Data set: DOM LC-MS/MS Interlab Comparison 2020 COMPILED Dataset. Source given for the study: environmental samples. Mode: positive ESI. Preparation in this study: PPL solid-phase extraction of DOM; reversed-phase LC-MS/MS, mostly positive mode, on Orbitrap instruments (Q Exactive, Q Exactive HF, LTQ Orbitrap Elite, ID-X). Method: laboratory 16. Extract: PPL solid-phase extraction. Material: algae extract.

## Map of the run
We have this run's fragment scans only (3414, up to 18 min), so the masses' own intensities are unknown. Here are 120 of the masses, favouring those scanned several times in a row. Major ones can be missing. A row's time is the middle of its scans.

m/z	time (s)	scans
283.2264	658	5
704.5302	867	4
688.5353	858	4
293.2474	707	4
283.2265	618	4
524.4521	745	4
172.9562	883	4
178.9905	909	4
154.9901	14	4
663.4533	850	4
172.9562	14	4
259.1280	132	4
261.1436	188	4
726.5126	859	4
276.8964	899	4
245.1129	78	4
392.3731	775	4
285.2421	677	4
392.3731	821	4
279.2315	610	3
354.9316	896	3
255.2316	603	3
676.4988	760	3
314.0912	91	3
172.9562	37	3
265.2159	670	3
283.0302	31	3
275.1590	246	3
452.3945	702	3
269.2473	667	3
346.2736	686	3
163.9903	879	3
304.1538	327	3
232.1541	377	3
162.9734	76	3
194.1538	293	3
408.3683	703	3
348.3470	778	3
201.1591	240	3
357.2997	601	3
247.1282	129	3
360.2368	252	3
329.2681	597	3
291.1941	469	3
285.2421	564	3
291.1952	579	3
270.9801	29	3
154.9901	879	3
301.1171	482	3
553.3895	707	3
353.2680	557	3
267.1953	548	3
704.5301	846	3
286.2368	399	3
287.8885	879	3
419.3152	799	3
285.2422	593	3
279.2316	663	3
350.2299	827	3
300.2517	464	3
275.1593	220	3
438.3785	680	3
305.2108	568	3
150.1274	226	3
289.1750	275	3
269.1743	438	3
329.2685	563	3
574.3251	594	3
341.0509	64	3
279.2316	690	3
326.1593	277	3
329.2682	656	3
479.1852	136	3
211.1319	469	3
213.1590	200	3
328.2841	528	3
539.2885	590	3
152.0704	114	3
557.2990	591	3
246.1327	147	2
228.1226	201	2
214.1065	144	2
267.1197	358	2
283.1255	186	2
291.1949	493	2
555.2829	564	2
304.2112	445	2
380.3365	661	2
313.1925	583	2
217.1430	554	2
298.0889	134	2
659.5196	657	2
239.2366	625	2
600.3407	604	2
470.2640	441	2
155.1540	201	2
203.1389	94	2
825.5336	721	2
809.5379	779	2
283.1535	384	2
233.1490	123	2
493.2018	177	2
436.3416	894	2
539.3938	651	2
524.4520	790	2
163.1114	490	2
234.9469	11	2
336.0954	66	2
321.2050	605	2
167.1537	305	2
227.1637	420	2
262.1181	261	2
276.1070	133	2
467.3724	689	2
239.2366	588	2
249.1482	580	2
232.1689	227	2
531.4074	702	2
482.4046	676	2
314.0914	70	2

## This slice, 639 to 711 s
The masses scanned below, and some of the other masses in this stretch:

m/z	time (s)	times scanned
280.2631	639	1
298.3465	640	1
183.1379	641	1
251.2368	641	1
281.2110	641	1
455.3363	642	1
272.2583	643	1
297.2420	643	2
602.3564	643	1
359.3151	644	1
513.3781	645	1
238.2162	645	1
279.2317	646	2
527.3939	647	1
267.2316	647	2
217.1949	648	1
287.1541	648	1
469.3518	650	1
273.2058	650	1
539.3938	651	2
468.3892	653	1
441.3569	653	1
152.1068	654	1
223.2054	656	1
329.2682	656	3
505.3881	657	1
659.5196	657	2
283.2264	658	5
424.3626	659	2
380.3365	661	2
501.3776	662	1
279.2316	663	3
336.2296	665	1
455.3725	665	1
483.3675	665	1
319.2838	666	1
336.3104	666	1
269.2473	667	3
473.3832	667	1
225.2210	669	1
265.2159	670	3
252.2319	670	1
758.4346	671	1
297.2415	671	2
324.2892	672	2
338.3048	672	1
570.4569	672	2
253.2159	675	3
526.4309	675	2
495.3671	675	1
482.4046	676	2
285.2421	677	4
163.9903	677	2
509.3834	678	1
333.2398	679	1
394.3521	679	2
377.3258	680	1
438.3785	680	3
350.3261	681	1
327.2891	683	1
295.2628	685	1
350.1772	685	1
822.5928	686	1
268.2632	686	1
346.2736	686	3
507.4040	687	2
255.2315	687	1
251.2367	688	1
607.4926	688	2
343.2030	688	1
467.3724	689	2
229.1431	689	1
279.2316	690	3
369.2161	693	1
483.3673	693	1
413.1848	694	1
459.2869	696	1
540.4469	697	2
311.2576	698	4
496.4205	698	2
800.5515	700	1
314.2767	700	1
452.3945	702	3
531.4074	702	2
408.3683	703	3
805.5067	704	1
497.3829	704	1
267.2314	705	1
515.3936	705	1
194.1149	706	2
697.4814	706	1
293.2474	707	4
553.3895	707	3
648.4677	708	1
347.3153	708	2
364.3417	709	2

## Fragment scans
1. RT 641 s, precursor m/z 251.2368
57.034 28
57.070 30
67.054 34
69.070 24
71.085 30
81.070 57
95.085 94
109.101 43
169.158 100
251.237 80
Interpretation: Ion formula C17H31O+; adduct and structure open. Estimated probability 1.00. Likely class: Organooxygen compounds.
Assigned peaks: 57.034 C3H5O+; 57.070 C4H9+; 67.054 C5H7+; 69.070 C5H9+; 71.085 C5H11+; 81.070 C6H9+; 95.085 C7H11+; 109.101 C8H13+; 169.158 C11H21O+ (loss of C6H10); 251.237 C17H31O+ precursor

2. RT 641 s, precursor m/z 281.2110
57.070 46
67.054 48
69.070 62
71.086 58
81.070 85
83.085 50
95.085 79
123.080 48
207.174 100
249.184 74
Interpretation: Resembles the [M+H]+ spectrum of FA 18:3;O (m/z 295.2268); the precursor differs by -CH2. 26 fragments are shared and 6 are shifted. So [M+H]+ of C17H28O3. The formula is firmer than the structure.
Assigned peaks: 57.070 C4H9+; 67.054 C5H7+; 69.070 C5H9+; 71.086 C5H11+; 81.070 C6H9+; 83.085 C6H11+; 95.085 C7H11+; 123.080 C8H11O+

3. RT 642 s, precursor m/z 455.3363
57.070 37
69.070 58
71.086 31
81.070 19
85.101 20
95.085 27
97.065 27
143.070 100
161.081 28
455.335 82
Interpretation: Precursor ion composition C26H47O6+; no structure assigned.
Assigned peaks: 57.070 C4H9+; 69.070 C5H9+; 71.086 C5H11+; 81.070 C6H9+; 85.101 C6H13+; 95.085 C7H11+; 97.065 C6H9O+; 143.070 C7H11O3+; 161.081 C7H13O4+; 455.335 C26H47O6+ precursor

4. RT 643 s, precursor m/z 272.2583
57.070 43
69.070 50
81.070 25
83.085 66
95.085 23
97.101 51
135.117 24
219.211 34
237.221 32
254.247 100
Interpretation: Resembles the [M+H]+ spectrum of 16-hydroxypalmitic acid (O=C(O)CCCCCCCCCCCCCCCO, m/z 273.2424); the precursor differs by +HN -O. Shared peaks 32, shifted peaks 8. Likely C16H33NO2, observed as [M+H]+. Suggests O replaced by NH (such as acid to amide). The scaffold is a hypothesis.
Assigned peaks: 57.070 C4H9+; 69.070 C5H9+; 81.070 C6H9+; 83.085 C6H11+; 95.085 C7H11+; 97.101 C7H13+; 135.117 C10H15+; 219.211 C16H27+ (loss of 2 H2O + NH3); 237.221 C16H29O+ (loss of H2O + NH3); 254.247 C16H32NO+ (loss of H2O)

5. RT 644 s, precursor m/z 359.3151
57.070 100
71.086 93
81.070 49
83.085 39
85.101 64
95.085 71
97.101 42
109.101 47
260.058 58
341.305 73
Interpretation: [M+H]+ of MG 18:0, C21H42O4; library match, given at the level the spectrum supports.
Assigned peaks: 57.070 C4H9+; 71.086 C5H11+; 81.070 C6H9+; 83.085 C6H11+; 85.101 C6H13+; 95.085 C7H11+; 97.101 C7H13+; 109.101 C8H13+; 341.305 C21H41O3+ (loss of H2O)

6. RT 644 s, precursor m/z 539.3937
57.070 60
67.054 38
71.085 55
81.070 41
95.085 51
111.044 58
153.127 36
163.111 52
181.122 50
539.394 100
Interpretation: Ion formula C31H55O7+; adduct and structure open. Estimated probability 0.93.
Assigned peaks: 57.070 C4H9+; 67.054 C5H7+; 71.085 C5H11+; 81.070 C6H9+; 95.085 C7H11+; 111.044 C6H7O2+; 153.127 C10H17O+; 163.111 C11H15O+; 181.122 C11H17O2+; 539.394 C31H55O7+ precursor

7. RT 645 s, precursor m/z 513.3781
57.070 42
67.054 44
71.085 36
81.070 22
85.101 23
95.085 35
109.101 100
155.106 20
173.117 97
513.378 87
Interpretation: Best ion formula, uncertain: C29H53O7+. This ion alone may not settle the call. Estimated probability 0.59.
Assigned peaks: 57.070 C4H9+; 67.054 C5H7+; 71.085 C5H11+; 81.070 C6H9+; 85.101 C6H13+; 95.085 C7H11+; 109.101 C8H13+; 155.106 C9H15O2+; 173.117 C9H17O3+; 513.378 C29H53O7+ precursor

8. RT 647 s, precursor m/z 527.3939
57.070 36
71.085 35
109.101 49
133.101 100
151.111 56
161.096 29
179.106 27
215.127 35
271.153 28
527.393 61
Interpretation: Likely formula C30H54O7 ([M+H]+, ion C30H55O7+). Estimated probability 0.75.
Assigned peaks: 57.070 C4H9+; 71.085 C5H11+; 109.101 C8H13+; 133.101 C10H13+; 151.111 C10H15O+; 161.096 C11H13O+; 179.106 C11H15O2+; 215.127 C11H19O4+; 271.153 C14H23O5+; 527.393 C30H55O7+ precursor

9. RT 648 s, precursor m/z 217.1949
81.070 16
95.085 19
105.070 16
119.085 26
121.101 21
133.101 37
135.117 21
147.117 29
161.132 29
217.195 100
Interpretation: Ion formula C16H25+; adduct and structure open. May be an in-source fragment. Estimated probability 1.00.
Assigned peaks: 81.070 C6H9+; 95.085 C7H11+; 105.070 C8H9+; 119.085 C9H11+ (loss of C7H14); 121.101 C9H13+ (loss of C7H12); 133.101 C10H13+ (loss of C6H12); 135.117 C10H15+ (loss of C6H10); 147.117 C11H15+ (loss of C5H10); 161.132 C12H17+ (loss of C4H8); 217.195 C16H25+ precursor

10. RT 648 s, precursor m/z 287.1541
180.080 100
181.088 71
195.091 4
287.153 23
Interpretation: Likely formula C20H18N2 ([M+H]+, ion C20H19N2+). Estimated probability 0.72.
Assigned peaks: 180.080 C13H10N+; 181.088 C13H11N+•; 195.091 C13H11N2+ (loss of C7H8); 287.153 C20H19N2+ precursor

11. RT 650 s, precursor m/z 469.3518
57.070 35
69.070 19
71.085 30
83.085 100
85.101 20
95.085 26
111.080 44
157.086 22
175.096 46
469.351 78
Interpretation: Best ion formula, uncertain: C27H49O6+. Estimated probability 0.88.
Assigned peaks: 57.070 C4H9+; 69.070 C5H9+; 71.085 C5H11+; 83.085 C6H11+; 85.101 C6H13+; 95.085 C7H11+; 111.080 C7H11O+; 157.086 C8H13O3+; 175.096 C8H15O4+; 469.351 C27H49O6+ precursor

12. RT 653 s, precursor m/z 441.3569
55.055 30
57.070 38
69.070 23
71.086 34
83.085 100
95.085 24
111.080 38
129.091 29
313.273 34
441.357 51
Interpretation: Ion C26H49O5+; neutral C26H48O5, RDBE 3; structure open.
Assigned peaks: 55.055 C4H7+; 57.070 C4H9+; 69.070 C5H9+; 71.086 C5H11+; 83.085 C6H11+; 95.085 C7H11+; 111.080 C7H11O+; 129.091 C7H13O2+; 313.273 C19H37O3+; 441.357 C26H49O5+ precursor

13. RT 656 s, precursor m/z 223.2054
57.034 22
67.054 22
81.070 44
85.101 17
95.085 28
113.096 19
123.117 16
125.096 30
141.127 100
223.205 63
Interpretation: Ion formula C15H27O+; adduct and structure open. Estimated probability 1.00.
Assigned peaks: 57.034 C3H5O+; 67.054 C5H7+; 81.070 C6H9+; 85.101 C6H13+; 95.085 C7H11+; 113.096 C7H13O+; 123.117 C9H15+; 125.096 C8H13O+ (loss of C7H14); 141.127 C9H17O+ (loss of C6H10); 223.205 C15H27O+ precursor

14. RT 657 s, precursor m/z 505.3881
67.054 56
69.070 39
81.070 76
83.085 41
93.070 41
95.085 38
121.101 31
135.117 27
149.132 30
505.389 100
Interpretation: Best ion formula, uncertain: C31H53O5+.
Assigned peaks: 67.054 C5H7+; 69.070 C5H9+; 81.070 C6H9+; 83.085 C6H11+; 93.070 C7H9+; 95.085 C7H11+; 121.101 C9H13+; 135.117 C10H15+; 149.132 C11H17+; 505.389 C31H53O5+ precursor

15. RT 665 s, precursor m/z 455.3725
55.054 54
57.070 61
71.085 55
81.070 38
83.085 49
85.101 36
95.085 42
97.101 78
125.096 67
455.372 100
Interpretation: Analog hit: Bis(2-ethylhexyl) nonanedioate | CCCCC(CC)COC(=O)CCCCCCCC(=O)OCC(CC)CCCC | [M+H]+ | delta +42.0106 | +C2H2O. 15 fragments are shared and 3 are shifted. Formula C27H50O5, [M+H]+. The scaffold is a hypothesis.
Assigned peaks: 55.054 C4H7+; 57.070 C4H9+; 71.085 C5H11+; 81.070 C6H9+; 83.085 C6H11+; 97.101 C7H13+; 125.096 C8H13O+; 455.372 C27H51O5+ precursor

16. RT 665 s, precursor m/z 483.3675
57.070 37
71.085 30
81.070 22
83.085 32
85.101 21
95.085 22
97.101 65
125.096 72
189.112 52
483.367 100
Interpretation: Best ion formula, uncertain: C28H51O6+. This ion alone may not settle the call. Estimated probability 0.83.
Assigned peaks: 57.070 C4H9+; 71.085 C5H11+; 81.070 C6H9+; 83.085 C6H11+; 85.101 C6H13+; 95.085 C7H11+; 97.101 C7H13+; 125.096 C8H13O+; 189.112 C9H17O4+; 483.367 C28H51O6+ precursor

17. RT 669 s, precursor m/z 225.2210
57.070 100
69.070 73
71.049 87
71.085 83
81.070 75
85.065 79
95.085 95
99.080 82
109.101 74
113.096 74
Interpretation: Ion formula C15H29O+; adduct and structure open. Estimated probability 1.00.
Assigned peaks: 57.070 C4H9+; 69.070 C5H9+; 71.049 C4H7O+; 71.085 C5H11+; 81.070 C6H9+; 85.065 C5H9O+; 95.085 C7H11+; 99.080 C6H11O+; 109.101 C8H13+; 113.096 C7H13O+

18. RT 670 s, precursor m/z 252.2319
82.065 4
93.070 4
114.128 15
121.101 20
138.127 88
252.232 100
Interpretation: Ion formula C16H30NO+; adduct and structure open. Estimated probability 0.99.
Assigned peaks: 82.065 C5H8N+; 93.070 C7H9+; 114.128 C7H16N+; 121.101 C9H13+; 138.127 C9H16N+; 252.232 C16H30NO+ precursor

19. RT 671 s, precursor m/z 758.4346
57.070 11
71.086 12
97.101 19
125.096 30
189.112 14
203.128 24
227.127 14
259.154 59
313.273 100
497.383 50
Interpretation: Likely formula C35H64O14S ([M+NH4]+, ion C35H68NO14S+). Estimated probability 0.93.
Assigned peaks: 57.070 C4H9+; 71.086 C5H11+; 97.101 C7H13+; 125.096 C8H13O+; 189.112 C9H17O4+; 203.128 C10H19O4+; 227.127 C12H19O4+; 259.154 C13H23O5+; 313.273 C19H37O3+; 497.383 C29H53O6+

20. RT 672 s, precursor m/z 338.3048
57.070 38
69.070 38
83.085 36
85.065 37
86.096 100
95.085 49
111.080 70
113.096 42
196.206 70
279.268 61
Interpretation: Best ion formula, uncertain: C21H40NO2+. Estimated probability 0.79.
Assigned peaks: 57.070 C4H9+; 69.070 C5H9+; 83.085 C6H11+; 85.065 C5H9O+; 86.096 C5H12N+; 95.085 C7H11+; 111.080 C7H11O+; 113.096 C7H13O+; 196.206 C13H26N+; 279.268 C19H35O+ (loss of C2H5NO)

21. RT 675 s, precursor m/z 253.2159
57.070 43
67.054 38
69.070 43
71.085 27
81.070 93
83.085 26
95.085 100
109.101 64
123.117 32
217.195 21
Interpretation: Level 3: related to the [M+H-2H2O]+ ion of 8-hydroxy-8-(3-octyloxiran-2-yl)octanoic acid, CCCCCCCCC1OC1C(O)CCCCCCC(=O)O, with -C2H2 (-26.0157 Da). (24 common, 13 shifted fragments) That gives C16H29O2+. The link is tentative.
Assigned peaks: 57.070 C4H9+; 67.054 C5H7+; 69.070 C5H9+; 71.085 C5H11+; 81.070 C6H9+; 83.085 C6H11+; 95.085 C7H11+; 109.101 C8H13+; 123.117 C9H15+; 217.195 C16H25+ (loss of 2 H2O)

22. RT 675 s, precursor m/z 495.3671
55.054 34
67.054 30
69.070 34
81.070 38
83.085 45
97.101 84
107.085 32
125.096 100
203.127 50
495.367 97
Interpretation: Best ion formula, uncertain: C29H51O6+. Estimated probability 0.62.
Assigned peaks: 55.054 C4H7+; 67.054 C5H7+; 69.070 C5H9+; 81.070 C6H9+; 83.085 C6H11+; 97.101 C7H13+; 107.085 C8H11+; 125.096 C8H13O+; 203.127 C10H19O4+; 495.367 C29H51O6+ precursor

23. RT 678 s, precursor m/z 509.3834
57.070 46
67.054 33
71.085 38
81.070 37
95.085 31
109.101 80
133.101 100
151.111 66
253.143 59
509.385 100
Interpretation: Ion formula C30H53O6+; adduct and structure open. Estimated probability 0.98.
Assigned peaks: 57.070 C4H9+; 67.054 C5H7+; 71.085 C5H11+; 81.070 C6H9+; 95.085 C7H11+; 109.101 C8H13+; 133.101 C10H13+; 151.111 C10H15O+; 253.143 C14H21O4+; 509.385 C30H53O6+ precursor

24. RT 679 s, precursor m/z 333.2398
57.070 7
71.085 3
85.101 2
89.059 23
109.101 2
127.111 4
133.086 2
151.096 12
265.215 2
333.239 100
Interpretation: Ion formula C19H34NaO3+; adduct and structure open. This ion alone may not settle the call. Estimated probability 0.92.
Assigned peaks: 57.070 C4H9+; 71.085 C5H11+; 85.101 C6H13+; 109.101 C8H13+; 127.111 C8H15O+; 265.215 C17H29O2+ (loss of C2H5NaO); 333.239 C19H34NaO3+ precursor

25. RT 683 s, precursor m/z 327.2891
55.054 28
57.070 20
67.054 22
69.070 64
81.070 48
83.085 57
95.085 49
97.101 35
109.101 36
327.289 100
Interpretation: Ion formula C20H39O3+; adduct and structure open. Estimated probability 1.00.
Assigned peaks: 55.054 C4H7+; 57.070 C4H9+; 67.054 C5H7+; 69.070 C5H9+; 81.070 C6H9+; 83.085 C6H11+; 95.085 C7H11+; 97.101 C7H13+; 109.101 C8H13+; 327.289 C20H39O3+ precursor

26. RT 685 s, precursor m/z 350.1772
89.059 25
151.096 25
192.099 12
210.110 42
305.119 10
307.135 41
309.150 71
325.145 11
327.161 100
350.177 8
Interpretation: Mass differences fit C2H7N to 305.119. By mass alone: 151.096 C6H15O4+, 89.059 C4H9O2+.

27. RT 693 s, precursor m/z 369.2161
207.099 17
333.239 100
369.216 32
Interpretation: Likely formula C19H35ClO3 ([M+Na]+, ion C19H35ClNaO3+). Estimated probability 0.88.
Assigned peaks: 207.099 C10H16NaO3+; 333.239 C19H34NaO3+ (loss of HCl); 369.216 C19H35ClNaO3+ precursor

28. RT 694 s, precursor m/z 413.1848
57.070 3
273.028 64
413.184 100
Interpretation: Formula candidates: C26H25N2O3+, score 0.27; C18H29N4O5S+, score 0.26.

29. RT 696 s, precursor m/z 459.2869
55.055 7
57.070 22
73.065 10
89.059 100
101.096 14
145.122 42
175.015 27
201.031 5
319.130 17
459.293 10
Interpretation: Formula candidates: C24H44O6P+, score 0.67. Top candidate: [M+H]+ of C24H43O6P. If C24H44O6P+: peaks explained: 319.130 C14H24O6P+, 201.031 C8H10O4P+, 175.015 C6H8O4P+, 145.122 C8H17O2+, 101.096 C6H13O+, 73.065 C4H9O+, 57.070 C4H9+, 55.055 C4H7+.

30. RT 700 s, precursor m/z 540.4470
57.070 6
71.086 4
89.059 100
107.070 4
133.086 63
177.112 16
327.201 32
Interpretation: Tentatively CCCCCCCCCCCCCCOCCOCCOCCOCCOCCOCCOCCO or a related isomer (C28H58O8, [M+NH4]+). Estimated probability 0.59. Likely class: Organooxygen compounds.
Assigned peaks: 57.070 C4H9+; 71.086 C5H11+; 107.070 C4H11O3+; 327.201 C14H31O8+

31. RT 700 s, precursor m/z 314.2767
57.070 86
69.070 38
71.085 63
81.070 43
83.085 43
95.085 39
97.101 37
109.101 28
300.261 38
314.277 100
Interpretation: Likely formula C19H36O3 ([M+H]+, ion C19H37O3+). The selected precursor is its M+1 isotope peak. Estimated probability 0.91.

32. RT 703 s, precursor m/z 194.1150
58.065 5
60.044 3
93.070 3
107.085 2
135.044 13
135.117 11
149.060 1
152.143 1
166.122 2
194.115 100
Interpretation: Ion formula C9H17NNaO2+; adduct and structure open. This ion alone may not settle the call.

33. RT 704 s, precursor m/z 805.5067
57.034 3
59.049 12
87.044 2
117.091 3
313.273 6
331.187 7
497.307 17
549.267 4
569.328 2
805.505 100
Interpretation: Likely formula C43H74O12 ([M+Na]+, ion C43H74NaO12+). A better scan would help confirm this. Estimated probability 0.79.
Assigned peaks: 57.034 C3H5O+; 59.049 C3H7O+; 87.044 C4H7O2+; 117.091 C6H13O2+; 313.273 C19H37O3+; 331.187 C18H28NaO4+; 497.307 C25H46NaO8+; 549.267 C27H42NaO10+; 569.328 C28H50NaO10+; 805.505 C43H74NaO12+ precursor

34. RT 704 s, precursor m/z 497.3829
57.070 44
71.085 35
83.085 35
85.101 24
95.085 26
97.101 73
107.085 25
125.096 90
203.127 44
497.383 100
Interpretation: Best ion formula, uncertain: C29H53O6+. Estimated probability 0.80.
Assigned peaks: 57.070 C4H9+; 71.085 C5H11+; 83.085 C6H11+; 85.101 C6H13+; 95.085 C7H11+; 97.101 C7H13+; 107.085 C8H11+; 125.096 C8H13O+; 203.127 C10H19O4+; 497.383 C29H53O6+ precursor

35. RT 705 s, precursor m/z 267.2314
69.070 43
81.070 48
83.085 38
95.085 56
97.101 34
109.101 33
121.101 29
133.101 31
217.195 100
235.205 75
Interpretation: Ion formula C17H31O2+; adduct and structure open. Estimated probability 1.00.
Assigned peaks: 69.070 C5H9+; 81.070 C6H9+; 83.085 C6H11+; 95.085 C7H11+; 97.101 C7H13+; 109.101 C8H13+; 121.101 C9H13+; 133.101 C10H13+; 217.195 C16H25+; 235.205 C16H27O+ (loss of CH4O)

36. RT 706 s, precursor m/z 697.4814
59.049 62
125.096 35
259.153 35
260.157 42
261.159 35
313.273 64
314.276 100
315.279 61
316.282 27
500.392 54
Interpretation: By mass alone: 125.096 C8H13O+, 59.049 C3H7O+.

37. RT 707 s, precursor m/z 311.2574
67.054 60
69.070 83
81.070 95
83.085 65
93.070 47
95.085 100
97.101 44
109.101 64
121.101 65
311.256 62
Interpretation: Tentatively the lipid MG 16:1 (C19H36O4, [M+H-H2O]+). Estimated probability 0.51.
Assigned peaks: 67.054 C5H7+; 69.070 C5H9+; 81.070 C6H9+; 83.085 C6H11+; 93.070 C7H9+; 95.085 C7H11+; 97.101 C7H13+; 109.101 C8H13+; 121.101 C9H13+; 311.256 C19H35O3+ precursor

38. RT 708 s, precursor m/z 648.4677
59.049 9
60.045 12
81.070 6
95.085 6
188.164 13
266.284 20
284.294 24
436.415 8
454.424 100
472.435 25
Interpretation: Best ion formula, uncertain: C34H66NO10+. This spectrum alone may not be enough to confirm it. Estimated probability 0.58.
Assigned peaks: 59.049 C3H7O+; 81.070 C6H9+; 95.085 C7H11+; 188.164 C10H22NO2+; 266.284 C18H36N+; 284.294 C18H38NO+; 436.415 C28H54NO2+; 454.424 C28H56NO3+; 472.435 C28H58NO4+

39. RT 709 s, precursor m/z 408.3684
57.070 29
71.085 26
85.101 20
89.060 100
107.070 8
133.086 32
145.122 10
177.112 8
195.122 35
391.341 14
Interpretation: Tentatively 2-[2-[2-(2-tetradecoxyethoxy)ethoxy]ethoxy]ethanol, CCCCCCCCCCCCCCOCCOCCOCCOCCO or a related isomer (C22H46O5, [M+NH4]+). Estimated probability 0.68.
Assigned peaks: 57.070 C4H9+; 71.085 C5H11+; 85.101 C6H13+; 107.070 C4H11O3+; 145.122 C8H17O2+; 195.122 C8H19O5+; 391.341 C22H47O5+ (loss of NH3)

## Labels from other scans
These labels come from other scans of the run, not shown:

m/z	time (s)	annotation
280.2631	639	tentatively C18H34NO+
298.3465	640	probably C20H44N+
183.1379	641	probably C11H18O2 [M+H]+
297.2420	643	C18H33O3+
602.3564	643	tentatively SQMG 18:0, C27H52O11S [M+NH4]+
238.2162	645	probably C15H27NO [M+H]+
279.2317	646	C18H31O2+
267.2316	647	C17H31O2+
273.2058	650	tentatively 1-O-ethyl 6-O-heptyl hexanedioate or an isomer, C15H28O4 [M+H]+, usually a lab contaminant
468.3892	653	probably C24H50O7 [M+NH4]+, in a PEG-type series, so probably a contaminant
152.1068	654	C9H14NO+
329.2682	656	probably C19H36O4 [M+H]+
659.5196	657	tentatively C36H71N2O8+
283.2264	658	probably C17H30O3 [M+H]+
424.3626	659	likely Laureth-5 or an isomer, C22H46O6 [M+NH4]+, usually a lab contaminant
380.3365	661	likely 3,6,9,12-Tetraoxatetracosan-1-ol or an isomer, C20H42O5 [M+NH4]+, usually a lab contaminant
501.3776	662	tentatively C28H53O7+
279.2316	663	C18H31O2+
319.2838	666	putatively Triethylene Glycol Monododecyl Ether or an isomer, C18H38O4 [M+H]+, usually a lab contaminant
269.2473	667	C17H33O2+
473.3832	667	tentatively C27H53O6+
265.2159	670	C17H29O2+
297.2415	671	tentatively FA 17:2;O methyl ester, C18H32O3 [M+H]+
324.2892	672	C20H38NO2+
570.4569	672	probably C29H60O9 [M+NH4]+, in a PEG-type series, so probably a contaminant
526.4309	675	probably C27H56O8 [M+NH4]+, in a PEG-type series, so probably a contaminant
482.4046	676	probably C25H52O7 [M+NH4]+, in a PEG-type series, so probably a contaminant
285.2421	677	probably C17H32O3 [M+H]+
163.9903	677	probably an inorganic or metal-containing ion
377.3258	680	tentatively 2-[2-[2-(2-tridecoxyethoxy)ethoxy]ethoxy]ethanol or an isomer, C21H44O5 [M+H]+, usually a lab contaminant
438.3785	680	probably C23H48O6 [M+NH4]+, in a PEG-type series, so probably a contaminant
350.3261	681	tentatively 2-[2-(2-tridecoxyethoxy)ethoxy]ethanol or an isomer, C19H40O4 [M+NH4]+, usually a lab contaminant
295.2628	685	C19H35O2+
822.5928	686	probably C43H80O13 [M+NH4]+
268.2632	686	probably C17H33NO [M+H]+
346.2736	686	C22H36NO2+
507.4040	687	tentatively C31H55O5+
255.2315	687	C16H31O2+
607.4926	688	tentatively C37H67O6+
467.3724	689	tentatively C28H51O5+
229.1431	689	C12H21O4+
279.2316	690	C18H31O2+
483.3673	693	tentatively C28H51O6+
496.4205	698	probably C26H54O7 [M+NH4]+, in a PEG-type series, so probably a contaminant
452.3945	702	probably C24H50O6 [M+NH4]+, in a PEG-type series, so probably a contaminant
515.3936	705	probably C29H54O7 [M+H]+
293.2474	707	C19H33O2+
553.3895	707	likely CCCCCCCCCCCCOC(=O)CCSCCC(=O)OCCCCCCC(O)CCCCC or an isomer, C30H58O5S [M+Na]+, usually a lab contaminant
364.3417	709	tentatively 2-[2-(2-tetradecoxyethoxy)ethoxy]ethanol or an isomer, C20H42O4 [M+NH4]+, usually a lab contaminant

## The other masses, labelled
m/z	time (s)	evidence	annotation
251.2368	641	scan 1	C17H31O+
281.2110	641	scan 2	probably C17H28O3 [M+H]+
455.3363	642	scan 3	C26H47O6+
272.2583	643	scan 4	probably C16H33NO2 [M+H]+
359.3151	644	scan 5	putatively MG 18:0, C21H42O4 [M+H]+
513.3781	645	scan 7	tentatively C29H53O7+
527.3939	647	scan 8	probably C30H54O7 [M+H]+
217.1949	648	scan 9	C16H25+
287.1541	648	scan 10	probably C20H18N2 [M+H]+
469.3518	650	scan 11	tentatively C27H49O6+
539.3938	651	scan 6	C31H55O7+
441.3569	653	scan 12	C26H49O5+
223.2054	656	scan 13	C15H27O+
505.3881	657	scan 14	tentatively C31H53O5+
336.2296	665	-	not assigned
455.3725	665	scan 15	probably C27H50O5 [M+H]+
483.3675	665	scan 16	tentatively C28H51O6+
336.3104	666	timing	probably [M+NH4]+ of the molecule that gives 319.2838 (putatively Triethylene Glycol Monododecyl Ether or an isomer), usually a lab contaminant
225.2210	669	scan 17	C15H29O+
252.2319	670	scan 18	C16H30NO+
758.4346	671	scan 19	probably C35H64O14S [M+NH4]+
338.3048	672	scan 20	tentatively C21H40NO2+
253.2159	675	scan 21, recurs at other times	C16H29O2+ (perhaps background, or a peak's tail)
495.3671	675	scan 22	tentatively C29H51O6+
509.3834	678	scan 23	C30H53O6+
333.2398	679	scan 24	probably C19H34NaO3+
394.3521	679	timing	probably [M+NH4]+ of the molecule that gives 377.3258 (C21H44O5), usually a lab contaminant
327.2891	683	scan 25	C20H39O3+
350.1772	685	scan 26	not assigned
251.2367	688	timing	probably [M+H-NH3]+ of the molecule that gives 268.2632 (C17H33NO)
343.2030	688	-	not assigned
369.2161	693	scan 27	probably C19H35ClO3 [M+Na]+
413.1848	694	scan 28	not assigned
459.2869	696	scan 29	not assigned
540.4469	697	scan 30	tentatively CCCCCCCCCCCCCCOCCOCCOCCOCCOCCOCCOCCO or an isomer, C28H58O8 [M+NH4]+, usually a lab contaminant
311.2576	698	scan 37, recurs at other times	tentatively MG 16:1, C19H36O4 [M+H-H2O]+ (perhaps background, or a peak's tail)
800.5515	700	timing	probably [M+NH4]+ of the molecule that gives 805.5067 (C43H74O12)
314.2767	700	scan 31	perhaps an isotope peak of C19H37O3+
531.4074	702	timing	probably [M+H]+ of the molecule that gives 553.3895 (likely CCCCCCCCCCCCOC(=O)CCSCCC(=O)OCCCCCCC(O)CCCCC or an isomer), usually a lab contaminant
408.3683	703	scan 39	tentatively 2-[2-[2-(2-tetradecoxyethoxy)ethoxy]ethoxy]ethanol or an isomer, C22H46O5 [M+NH4]+, usually a lab contaminant
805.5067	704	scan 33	probably C43H74O12 [M+Na]+
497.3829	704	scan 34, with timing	probably [M+H-H2O]+ of the molecule that gives 515.3936 (C29H54O7)
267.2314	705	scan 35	C17H31O2+
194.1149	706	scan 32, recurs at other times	probably C9H17NNaO2+ (perhaps background, or a peak's tail)
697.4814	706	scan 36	not assigned
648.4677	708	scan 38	tentatively C34H66NO10+
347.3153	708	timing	probably [M+H]+ of the molecule that gives 364.3417 (tentatively 2-[2-(2-tetradecoxyethoxy)ethoxy]ethanol or an isomer), usually a lab contaminant

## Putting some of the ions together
- At 666 s, 2 masses probably come from one molecule, putatively Triethylene Glycol Monododecyl Ether or an isomer (C18H38O4), usually a lab contaminant: 319.2838 [M+H]+ and 336.3104 [M+NH4]+.
- At 680 s, 2 masses probably come from one molecule, tentatively 2-[2-[2-(2-tridecoxyethoxy)ethoxy]ethoxy]ethanol or an isomer (C21H44O5), usually a lab contaminant: 377.3258 [M+H]+ and 394.3521 [M+NH4]+.
- At 686 s, 2 masses probably come from one molecule, C17H33NO: 268.2632 [M+H]+ and 251.2367 [M+H-NH3]+.
- At 704 s, 2 masses probably come from one molecule, C43H74O12: 805.5067 [M+Na]+ and 800.5515 [M+NH4]+.
- At 705 s, 2 masses probably come from one molecule, C29H54O7: 515.3936 [M+H]+ and 497.3829 [M+H-H2O]+.
- At 707 s, 2 masses probably come from one molecule, likely CCCCCCCCCCCCOC(=O)CCSCCC(=O)OCCCCCCC(O)CCCCC or an isomer (C30H58O5S), usually a lab contaminant: 553.3895 [M+Na]+ and 531.4074 [M+H]+.
- At 709 s, 2 masses probably come from one molecule, tentatively 2-[2-(2-tetradecoxyethoxy)ethoxy]ethanol or an isomer (C20H42O4), usually a lab contaminant: 364.3417 [M+NH4]+ and 347.3153 [M+H]+.